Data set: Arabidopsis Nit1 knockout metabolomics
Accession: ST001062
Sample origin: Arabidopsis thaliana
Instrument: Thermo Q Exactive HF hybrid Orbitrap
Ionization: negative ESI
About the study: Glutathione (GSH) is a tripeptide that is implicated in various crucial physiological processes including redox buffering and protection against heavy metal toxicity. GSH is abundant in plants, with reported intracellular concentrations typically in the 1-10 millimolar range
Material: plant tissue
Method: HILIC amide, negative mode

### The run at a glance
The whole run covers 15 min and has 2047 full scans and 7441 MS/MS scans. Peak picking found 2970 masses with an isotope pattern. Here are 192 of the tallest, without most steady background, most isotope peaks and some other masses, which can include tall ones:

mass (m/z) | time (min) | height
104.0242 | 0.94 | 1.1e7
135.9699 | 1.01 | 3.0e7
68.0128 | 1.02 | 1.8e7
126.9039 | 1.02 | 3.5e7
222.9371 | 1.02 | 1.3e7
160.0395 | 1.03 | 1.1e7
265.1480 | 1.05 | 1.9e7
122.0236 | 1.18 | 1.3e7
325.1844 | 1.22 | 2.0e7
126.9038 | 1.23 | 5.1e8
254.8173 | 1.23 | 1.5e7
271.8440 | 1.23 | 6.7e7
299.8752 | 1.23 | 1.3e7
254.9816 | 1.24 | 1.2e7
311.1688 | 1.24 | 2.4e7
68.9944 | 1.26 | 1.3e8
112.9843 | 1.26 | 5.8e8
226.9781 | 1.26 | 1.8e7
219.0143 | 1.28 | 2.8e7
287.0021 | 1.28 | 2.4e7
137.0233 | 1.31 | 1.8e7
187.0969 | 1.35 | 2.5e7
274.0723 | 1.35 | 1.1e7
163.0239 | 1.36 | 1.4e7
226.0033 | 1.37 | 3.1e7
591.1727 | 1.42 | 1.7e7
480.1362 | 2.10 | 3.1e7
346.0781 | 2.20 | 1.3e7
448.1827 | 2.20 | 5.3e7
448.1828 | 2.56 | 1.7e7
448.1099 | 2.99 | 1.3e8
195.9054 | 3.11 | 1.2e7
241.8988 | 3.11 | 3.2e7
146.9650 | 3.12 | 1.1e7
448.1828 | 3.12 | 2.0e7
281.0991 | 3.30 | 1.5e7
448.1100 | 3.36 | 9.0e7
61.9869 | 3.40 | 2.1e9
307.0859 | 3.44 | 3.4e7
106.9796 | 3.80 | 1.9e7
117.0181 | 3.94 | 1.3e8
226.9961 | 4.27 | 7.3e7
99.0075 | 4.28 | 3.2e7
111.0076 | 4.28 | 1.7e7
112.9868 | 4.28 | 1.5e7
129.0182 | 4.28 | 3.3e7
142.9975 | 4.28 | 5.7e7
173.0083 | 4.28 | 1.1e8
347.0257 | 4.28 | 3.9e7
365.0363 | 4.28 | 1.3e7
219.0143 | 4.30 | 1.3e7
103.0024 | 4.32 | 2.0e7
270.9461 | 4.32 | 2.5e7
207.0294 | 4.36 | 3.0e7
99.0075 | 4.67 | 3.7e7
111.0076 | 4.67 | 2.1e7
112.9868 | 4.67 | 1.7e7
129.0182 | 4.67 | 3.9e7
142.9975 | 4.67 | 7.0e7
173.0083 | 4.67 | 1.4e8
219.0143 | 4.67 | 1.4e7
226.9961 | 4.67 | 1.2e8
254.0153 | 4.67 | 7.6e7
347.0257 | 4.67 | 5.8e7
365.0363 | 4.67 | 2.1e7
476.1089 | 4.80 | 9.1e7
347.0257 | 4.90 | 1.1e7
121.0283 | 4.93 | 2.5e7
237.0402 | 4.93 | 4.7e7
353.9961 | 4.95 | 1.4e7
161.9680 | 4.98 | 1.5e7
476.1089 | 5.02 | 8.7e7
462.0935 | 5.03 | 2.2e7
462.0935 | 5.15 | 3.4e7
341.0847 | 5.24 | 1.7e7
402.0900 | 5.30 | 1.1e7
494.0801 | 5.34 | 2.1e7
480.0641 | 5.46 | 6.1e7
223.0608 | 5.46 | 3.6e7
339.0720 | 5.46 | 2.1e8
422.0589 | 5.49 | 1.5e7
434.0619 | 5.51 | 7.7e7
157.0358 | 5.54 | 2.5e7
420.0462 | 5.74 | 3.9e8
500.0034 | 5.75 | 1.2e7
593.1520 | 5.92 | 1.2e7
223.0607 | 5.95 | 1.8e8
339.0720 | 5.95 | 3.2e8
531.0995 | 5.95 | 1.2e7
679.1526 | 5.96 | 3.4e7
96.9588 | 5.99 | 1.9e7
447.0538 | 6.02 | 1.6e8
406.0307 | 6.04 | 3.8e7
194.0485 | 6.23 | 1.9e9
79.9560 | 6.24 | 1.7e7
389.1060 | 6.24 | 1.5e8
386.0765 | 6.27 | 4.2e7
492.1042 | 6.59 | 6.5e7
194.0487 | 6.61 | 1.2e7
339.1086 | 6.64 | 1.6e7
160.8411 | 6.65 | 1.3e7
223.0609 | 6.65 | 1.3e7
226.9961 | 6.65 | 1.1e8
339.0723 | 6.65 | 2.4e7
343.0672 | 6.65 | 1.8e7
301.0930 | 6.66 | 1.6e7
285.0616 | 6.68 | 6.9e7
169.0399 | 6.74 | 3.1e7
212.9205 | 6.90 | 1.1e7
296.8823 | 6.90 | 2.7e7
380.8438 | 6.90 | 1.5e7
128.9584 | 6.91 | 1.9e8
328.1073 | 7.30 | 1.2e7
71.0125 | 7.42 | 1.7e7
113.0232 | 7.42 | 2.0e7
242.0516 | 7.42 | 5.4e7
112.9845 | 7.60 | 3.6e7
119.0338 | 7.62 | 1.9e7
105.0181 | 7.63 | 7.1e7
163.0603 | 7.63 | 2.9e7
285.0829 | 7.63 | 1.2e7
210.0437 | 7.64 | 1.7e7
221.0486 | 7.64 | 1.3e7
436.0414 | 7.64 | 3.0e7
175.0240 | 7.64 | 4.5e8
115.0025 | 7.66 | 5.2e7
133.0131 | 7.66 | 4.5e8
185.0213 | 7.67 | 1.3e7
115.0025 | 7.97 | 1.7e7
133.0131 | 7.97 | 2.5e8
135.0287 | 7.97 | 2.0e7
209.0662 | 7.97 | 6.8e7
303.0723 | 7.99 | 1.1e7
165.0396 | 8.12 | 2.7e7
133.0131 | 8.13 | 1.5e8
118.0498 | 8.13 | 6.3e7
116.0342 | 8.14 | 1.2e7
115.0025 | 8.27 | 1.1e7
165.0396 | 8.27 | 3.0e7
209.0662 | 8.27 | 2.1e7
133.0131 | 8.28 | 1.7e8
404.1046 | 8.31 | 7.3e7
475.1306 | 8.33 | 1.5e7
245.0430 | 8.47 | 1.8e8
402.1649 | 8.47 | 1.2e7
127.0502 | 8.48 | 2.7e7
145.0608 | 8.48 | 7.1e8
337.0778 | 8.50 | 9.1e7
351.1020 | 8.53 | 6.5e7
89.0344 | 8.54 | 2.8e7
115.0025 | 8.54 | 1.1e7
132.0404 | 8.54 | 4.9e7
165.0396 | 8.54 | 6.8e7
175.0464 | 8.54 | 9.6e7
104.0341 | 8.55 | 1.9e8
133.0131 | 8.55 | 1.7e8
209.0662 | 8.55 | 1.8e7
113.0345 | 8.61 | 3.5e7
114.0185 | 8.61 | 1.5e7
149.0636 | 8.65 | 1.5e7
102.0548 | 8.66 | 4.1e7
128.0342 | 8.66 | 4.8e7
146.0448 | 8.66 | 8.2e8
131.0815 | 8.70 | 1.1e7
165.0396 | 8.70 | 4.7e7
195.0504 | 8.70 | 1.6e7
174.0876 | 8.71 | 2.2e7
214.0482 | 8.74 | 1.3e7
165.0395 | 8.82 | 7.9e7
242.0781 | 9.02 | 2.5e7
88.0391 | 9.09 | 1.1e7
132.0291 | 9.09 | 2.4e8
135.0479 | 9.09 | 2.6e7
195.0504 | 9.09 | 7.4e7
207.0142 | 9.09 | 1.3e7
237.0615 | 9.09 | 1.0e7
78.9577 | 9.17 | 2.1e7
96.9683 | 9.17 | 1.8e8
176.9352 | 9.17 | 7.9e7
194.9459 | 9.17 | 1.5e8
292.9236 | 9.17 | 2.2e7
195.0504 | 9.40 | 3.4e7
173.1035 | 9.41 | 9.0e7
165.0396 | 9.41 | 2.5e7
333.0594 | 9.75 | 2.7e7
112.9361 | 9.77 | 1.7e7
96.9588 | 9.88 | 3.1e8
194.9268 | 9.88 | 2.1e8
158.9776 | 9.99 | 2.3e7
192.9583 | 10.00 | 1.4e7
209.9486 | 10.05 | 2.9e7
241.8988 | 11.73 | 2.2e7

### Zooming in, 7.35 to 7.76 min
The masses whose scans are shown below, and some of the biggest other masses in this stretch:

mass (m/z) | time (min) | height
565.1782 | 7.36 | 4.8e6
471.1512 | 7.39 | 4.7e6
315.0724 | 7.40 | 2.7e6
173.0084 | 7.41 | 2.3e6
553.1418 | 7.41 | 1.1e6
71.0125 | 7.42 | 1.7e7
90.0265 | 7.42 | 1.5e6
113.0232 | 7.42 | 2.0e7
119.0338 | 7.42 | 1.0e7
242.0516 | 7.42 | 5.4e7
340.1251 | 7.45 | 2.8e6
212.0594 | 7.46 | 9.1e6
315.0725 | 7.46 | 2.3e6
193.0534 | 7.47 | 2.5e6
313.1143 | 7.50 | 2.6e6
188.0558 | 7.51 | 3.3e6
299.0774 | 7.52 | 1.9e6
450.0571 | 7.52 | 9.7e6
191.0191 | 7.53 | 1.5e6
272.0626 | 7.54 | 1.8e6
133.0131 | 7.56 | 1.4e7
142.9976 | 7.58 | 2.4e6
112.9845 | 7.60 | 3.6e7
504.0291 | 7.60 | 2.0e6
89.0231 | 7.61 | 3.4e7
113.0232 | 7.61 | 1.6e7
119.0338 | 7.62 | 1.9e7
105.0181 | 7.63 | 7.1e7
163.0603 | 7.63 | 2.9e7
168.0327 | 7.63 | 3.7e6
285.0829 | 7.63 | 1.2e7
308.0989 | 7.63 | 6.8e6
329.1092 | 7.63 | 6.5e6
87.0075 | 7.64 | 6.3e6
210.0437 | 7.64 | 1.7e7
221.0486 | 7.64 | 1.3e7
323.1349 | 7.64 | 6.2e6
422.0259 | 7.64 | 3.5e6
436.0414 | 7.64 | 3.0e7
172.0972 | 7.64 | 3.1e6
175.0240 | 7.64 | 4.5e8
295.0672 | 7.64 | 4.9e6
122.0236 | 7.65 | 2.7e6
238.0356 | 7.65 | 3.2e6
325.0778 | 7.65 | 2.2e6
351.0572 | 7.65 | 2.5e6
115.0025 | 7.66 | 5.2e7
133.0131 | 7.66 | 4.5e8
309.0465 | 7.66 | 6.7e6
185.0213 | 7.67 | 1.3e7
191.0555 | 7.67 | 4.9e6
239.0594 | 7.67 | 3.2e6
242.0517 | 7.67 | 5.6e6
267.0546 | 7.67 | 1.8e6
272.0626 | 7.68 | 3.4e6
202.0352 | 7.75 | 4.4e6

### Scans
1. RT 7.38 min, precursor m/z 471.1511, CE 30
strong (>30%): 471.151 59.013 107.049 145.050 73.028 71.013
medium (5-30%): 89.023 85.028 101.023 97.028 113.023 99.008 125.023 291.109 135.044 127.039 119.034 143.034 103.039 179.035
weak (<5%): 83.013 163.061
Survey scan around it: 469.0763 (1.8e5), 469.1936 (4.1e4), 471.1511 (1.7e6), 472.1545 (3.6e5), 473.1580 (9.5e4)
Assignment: Likely formula C21H28O12 ([M-H]-, ion C21H27O12-). (p = 0.94)

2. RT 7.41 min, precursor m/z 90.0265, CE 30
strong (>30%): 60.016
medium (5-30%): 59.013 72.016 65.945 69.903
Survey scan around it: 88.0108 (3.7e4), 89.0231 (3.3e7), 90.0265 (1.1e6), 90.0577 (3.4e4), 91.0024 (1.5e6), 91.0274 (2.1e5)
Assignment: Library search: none. No formula scored well. Neutral losses: H2O to 72.016, CH2O to 60.016.

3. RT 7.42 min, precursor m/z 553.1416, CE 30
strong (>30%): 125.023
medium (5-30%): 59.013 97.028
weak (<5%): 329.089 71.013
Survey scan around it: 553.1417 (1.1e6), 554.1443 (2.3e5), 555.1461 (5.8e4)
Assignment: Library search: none. Formula candidates: C22H25N4O13-, score 0.09. Low-mass fragments fit 59.013 C2H3O2-.

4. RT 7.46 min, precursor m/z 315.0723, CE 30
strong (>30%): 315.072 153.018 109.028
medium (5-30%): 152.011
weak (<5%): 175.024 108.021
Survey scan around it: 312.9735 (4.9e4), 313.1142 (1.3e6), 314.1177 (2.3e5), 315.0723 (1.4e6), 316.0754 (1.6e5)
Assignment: [M-H]- of C13H16O9; a weak lead is 2,3-dihydroxybenzoic acid 3-O-glucoside, O=C(O)c1cccc(OC2OC(CO)C(O)C(O)C2O)c1O or something close to it. (p = 0.51). Likely class: Organooxygen compounds.
Candidates for C13H16O9 [M-H]-, with the chance of each:
- 2,3-dihydroxybenzoic acid 3-O-glucoside, O=C(O)c1cccc(OC2OC(CO)C(O)C(O)C2O)c1O 0.18
- Protocatechuic acid 3-glucoside, O=C(O)c1ccc(O)c(OC2OC(CO)C(O)C(O)C2O)c1 0.09
- Protocatechuic acid 4-O-beta-glucoside, O=C(O)c1ccc(OC2OC(CO)C(O)C(O)C2O)c(O)c1 0.06
- not listed 0.67

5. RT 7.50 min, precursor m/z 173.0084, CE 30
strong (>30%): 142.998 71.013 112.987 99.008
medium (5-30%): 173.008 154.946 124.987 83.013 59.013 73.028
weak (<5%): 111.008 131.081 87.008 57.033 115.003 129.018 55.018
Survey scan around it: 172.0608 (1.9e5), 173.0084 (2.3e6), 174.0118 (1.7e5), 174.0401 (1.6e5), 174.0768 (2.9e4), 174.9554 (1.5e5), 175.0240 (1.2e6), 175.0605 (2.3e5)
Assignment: Neutral formula C6H6O6 ([M-H]-); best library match Dehydroascorbic acid, SMILES O=C1OC(C(O)CO)C(=O)C1=O.

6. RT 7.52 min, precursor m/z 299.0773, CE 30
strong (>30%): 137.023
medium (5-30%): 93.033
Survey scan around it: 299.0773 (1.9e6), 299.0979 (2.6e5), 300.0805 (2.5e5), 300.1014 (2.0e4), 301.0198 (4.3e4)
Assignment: Likely formula C13H16O8 ([M-H]-, ion C13H15O8-). (p = 1.00). Likely class: Organooxygen compounds.
Candidates for C13H16O8 [M-H]-, with the chance of each:
- Benzoic acid + 1O, O-Hex, O=C(O)c1ccc(OC2OC(CO)C(O)C(O)C2O)cc1 0.15
- not listed 0.85

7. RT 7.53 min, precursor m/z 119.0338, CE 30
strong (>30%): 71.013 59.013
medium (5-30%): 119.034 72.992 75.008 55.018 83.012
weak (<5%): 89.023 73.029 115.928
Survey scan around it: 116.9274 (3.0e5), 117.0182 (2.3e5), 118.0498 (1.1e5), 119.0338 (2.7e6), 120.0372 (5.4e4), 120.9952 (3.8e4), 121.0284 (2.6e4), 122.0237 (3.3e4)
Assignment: The ion is C4H7O4-. (p = 0.92) Likely class: Organooxygen compounds.

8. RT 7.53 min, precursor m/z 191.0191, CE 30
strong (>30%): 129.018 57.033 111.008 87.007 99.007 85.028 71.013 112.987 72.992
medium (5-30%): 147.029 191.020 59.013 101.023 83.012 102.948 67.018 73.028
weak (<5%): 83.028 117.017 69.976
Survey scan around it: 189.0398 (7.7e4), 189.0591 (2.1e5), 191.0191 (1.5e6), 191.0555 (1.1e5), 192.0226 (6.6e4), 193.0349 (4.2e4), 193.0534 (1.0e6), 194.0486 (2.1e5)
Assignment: Assigned ions: 129.018 C5H5O4-, 111.008 C5H3O3-, 87.007 C3H3O3-, 57.033 C3H5O-. The ion is C6H7O7-. (p = 1.00)

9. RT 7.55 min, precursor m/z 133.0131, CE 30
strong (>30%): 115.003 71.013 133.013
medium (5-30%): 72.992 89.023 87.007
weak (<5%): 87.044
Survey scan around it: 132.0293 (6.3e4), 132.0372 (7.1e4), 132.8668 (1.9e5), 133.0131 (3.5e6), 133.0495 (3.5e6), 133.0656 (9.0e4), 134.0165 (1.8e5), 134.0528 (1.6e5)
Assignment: [M-H]- of Malic acid (C4H6O5); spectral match. OC(=O)CC(O)C(=O)O

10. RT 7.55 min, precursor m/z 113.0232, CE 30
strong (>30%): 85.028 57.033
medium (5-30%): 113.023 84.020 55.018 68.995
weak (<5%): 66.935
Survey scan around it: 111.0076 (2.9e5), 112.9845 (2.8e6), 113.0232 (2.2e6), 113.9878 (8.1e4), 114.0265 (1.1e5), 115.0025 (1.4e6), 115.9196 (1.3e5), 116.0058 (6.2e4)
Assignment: Assigned product ions: 85.028 C4H5O2-, 57.033 C3H5O-, 55.018 C3H3O-. Likely formula C5H6O3 ([M-H]-, ion C5H5O3-). (p = 0.98).
Candidates for C5H6O3 [M-H]-, with the chance of each:
- CC1=C(O)C(=O)CO1 0.31
- 3-hydroxy-2-oxopent-3-enal, CC=C(O)C(=O)C=O 0.05
- 5-hydroxy-2-oxopent-3-enal, O=CC(=O)C=CCO 0.04
- CC1=COC(O)C1=O (in silico) 0.03
- not listed 0.57

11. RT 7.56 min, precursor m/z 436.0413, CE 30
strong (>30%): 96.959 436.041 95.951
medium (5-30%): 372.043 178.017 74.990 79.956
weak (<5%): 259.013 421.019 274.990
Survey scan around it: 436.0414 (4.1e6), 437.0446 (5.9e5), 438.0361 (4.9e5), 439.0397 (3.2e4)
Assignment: Neutral formula C12H23NO10S3 ([M-H]-); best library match Glucoraphanin, SMILES CS(=O)CCCCC(=NOS(=O)(=O)O)SC1OC(CO)C(O)C(O)C1O.

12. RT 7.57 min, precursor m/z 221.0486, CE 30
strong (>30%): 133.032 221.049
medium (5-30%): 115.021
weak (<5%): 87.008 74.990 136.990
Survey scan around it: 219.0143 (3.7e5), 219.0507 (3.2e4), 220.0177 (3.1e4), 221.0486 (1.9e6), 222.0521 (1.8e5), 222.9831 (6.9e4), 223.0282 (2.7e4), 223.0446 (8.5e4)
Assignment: Ion formula probably C8H13O5S-. (p = 0.64)

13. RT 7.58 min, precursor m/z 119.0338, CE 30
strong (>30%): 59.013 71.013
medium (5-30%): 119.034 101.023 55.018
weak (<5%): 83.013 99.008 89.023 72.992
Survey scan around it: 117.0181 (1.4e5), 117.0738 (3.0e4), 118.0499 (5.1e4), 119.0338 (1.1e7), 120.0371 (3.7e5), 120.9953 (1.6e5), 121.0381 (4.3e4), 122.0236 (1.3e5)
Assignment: The ion is C4H7O4-. (p = 0.92)

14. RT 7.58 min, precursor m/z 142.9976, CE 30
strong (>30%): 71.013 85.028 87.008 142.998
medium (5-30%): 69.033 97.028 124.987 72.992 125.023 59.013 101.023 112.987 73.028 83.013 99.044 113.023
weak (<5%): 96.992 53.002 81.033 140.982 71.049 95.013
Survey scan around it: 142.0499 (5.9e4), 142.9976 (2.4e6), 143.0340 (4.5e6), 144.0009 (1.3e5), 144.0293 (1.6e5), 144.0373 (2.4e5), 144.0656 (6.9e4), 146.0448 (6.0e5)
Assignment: Fragments: 87.008 C3H3O3-, 72.992 C2HO3-, 71.013 C3H3O2-. The ion is C5H3O5-. (p = 1.00)

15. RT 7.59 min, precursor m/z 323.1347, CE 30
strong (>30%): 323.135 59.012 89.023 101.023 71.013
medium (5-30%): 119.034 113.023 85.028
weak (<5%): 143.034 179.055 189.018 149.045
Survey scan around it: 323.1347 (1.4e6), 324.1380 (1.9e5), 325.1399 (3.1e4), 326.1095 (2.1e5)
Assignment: Likely formula C13H24O9 ([M-H]-, ion C13H23O9-). (p = 0.97)

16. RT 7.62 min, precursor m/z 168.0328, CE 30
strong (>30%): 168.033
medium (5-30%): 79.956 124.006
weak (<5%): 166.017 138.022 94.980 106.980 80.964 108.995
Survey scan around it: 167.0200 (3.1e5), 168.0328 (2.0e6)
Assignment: Formula C4H11NO4S ([M-H]-), rings plus double bonds: 0. No structure assigned.

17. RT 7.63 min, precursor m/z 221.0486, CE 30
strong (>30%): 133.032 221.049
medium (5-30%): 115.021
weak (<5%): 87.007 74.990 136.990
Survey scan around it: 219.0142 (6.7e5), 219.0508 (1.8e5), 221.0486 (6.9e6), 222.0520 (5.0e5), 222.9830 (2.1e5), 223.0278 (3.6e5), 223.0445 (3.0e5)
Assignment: Ion formula probably C8H13O5S-. (p = 0.64)

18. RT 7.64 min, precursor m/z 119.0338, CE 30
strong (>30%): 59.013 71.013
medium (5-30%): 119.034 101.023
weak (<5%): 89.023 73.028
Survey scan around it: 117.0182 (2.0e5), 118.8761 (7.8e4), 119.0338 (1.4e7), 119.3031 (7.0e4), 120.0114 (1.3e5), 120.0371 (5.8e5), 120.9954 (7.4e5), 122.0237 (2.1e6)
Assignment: The ion is C4H7O4-. (p = 0.92)

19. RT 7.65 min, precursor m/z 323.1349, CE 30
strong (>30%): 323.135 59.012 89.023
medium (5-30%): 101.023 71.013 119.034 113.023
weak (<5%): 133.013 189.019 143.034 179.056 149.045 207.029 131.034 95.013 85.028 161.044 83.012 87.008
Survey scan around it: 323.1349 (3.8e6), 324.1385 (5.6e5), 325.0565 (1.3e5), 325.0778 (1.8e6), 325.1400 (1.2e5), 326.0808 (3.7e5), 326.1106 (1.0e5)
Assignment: Likely formula C13H24O9 ([M-H]-, ion C13H23O9-). (p = 0.97)

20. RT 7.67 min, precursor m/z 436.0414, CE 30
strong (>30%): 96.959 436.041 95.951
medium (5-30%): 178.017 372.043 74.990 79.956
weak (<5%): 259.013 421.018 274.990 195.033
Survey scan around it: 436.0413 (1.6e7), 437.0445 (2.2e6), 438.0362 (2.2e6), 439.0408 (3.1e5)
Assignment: Marker ions: 96.959 hydrogen sulfate. [M-H]-, C12H23NO10S3, CS(=O)CCCCC(=NOS(=O)(=O)O)SC1OC(CO)C(O)C(O)C1O, Glucoraphanin [level 2]. Class: Organooxygen compounds.

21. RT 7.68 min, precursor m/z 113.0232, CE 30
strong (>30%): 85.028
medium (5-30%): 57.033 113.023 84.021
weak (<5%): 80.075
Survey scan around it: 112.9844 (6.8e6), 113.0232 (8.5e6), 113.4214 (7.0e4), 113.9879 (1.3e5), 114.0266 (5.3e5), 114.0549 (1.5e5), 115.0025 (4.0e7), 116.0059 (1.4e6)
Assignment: Likely formula C5H6O3 ([M-H]-, ion C5H5O3-). (p = 0.98). Likely class: Organooxygen compounds.
Candidates for C5H6O3 [M-H]-, with the chance of each:
- CC1=C(O)C(=O)CO1 0.31
- 3-hydroxy-2-oxopent-3-enal, CC=C(O)C(=O)C=O 0.05
- 5-hydroxy-2-oxopent-3-enal, O=CC(=O)C=CCO 0.04
- CC1=COC(O)C1=O (in silico) 0.03
- not listed 0.57

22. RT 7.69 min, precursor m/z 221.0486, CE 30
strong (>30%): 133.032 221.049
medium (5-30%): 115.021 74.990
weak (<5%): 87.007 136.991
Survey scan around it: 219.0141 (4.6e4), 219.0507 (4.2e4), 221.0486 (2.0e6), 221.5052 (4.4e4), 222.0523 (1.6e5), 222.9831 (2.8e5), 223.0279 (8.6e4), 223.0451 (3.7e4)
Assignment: Ion formula probably C8H13O5S-. (p = 0.64)

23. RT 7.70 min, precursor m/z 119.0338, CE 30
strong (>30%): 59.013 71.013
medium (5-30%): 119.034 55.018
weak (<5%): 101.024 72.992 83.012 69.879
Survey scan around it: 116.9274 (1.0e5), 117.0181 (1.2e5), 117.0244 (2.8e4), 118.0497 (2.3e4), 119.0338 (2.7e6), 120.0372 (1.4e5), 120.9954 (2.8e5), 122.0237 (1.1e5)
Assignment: The ion is C4H7O4-. (p = 0.92)

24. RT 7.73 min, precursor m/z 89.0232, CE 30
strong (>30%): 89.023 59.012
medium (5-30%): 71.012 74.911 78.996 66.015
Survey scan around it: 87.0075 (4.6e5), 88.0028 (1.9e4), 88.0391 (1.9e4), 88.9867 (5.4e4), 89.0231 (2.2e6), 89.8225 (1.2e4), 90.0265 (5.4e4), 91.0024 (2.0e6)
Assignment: The ion is best explained as C3H5O3-.

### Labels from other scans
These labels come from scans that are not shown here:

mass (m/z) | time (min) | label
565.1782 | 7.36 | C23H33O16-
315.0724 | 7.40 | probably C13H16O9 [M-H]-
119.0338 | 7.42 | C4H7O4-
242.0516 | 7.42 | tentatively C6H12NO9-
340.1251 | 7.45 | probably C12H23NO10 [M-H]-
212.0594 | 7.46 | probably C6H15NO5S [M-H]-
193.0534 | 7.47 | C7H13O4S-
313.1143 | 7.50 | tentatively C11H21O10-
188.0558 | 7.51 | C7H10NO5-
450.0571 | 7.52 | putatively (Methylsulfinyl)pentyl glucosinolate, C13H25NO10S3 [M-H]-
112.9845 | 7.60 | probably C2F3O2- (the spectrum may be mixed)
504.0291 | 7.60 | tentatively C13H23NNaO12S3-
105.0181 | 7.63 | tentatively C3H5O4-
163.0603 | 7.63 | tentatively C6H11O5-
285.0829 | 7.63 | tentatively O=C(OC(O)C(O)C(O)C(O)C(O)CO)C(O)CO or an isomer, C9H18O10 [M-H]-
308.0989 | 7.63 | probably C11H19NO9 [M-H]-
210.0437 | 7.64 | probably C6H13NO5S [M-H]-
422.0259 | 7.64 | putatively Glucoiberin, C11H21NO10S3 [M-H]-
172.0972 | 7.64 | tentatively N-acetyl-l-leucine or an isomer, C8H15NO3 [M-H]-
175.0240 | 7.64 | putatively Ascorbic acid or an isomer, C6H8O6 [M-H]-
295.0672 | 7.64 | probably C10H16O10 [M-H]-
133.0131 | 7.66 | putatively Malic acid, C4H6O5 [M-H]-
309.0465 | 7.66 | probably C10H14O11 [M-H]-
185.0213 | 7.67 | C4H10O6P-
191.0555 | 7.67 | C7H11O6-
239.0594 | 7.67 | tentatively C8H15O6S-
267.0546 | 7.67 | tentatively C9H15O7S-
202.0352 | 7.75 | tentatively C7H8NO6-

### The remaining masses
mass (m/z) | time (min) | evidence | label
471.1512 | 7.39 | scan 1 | probably C21H28O12 [M-H]-
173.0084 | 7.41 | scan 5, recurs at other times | putatively Dehydroascorbic acid, C6H6O6 [M-H]- (perhaps background, or a peak's tail)
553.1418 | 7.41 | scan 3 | unassigned
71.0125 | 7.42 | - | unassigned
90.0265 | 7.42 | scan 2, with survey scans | probably an isotope peak of 89.0231
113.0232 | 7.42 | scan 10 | probably C5H6O3 [M-H]-
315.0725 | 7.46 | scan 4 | tentatively 2,3-dihydroxybenzoic acid 3-O-glucoside or an isomer, C13H16O9 [M-H]-
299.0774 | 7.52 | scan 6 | probably C13H16O8 [M-H]-
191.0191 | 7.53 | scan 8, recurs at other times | C6H7O7- (perhaps background, or a peak's tail)
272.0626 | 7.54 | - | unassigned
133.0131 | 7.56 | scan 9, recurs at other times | putatively Malic acid, C4H6O5 [M-H]- (perhaps background, or a peak's tail)
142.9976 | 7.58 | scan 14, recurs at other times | C5H3O5- (perhaps background, or a peak's tail)
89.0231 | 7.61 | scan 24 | C3H5O3-
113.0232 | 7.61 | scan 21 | probably C5H6O3 [M-H]-
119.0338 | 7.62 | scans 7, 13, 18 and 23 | C4H7O4-
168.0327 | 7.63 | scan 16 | probably C4H11NO4S [M-H]-
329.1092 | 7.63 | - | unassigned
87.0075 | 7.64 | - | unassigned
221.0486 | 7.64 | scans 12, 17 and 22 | tentatively C8H13O5S-
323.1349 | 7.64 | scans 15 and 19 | probably C13H24O9 [M-H]-
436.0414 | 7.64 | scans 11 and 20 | putatively Glucoraphanin, C12H23NO10S3 [M-H]-
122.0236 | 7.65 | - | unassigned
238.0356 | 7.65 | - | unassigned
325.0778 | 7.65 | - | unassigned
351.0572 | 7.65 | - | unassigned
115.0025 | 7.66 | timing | probably [M-H-H2O]- of the molecule that gives 133.0131 (putatively Malic acid)
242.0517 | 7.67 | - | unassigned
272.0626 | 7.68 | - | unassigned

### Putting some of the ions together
- At 7.66 min, 2 masses probably come from one molecule, putatively Malic acid (C4H6O5): 133.0131 [M-H]- and 115.0025 [M-H-H2O]-.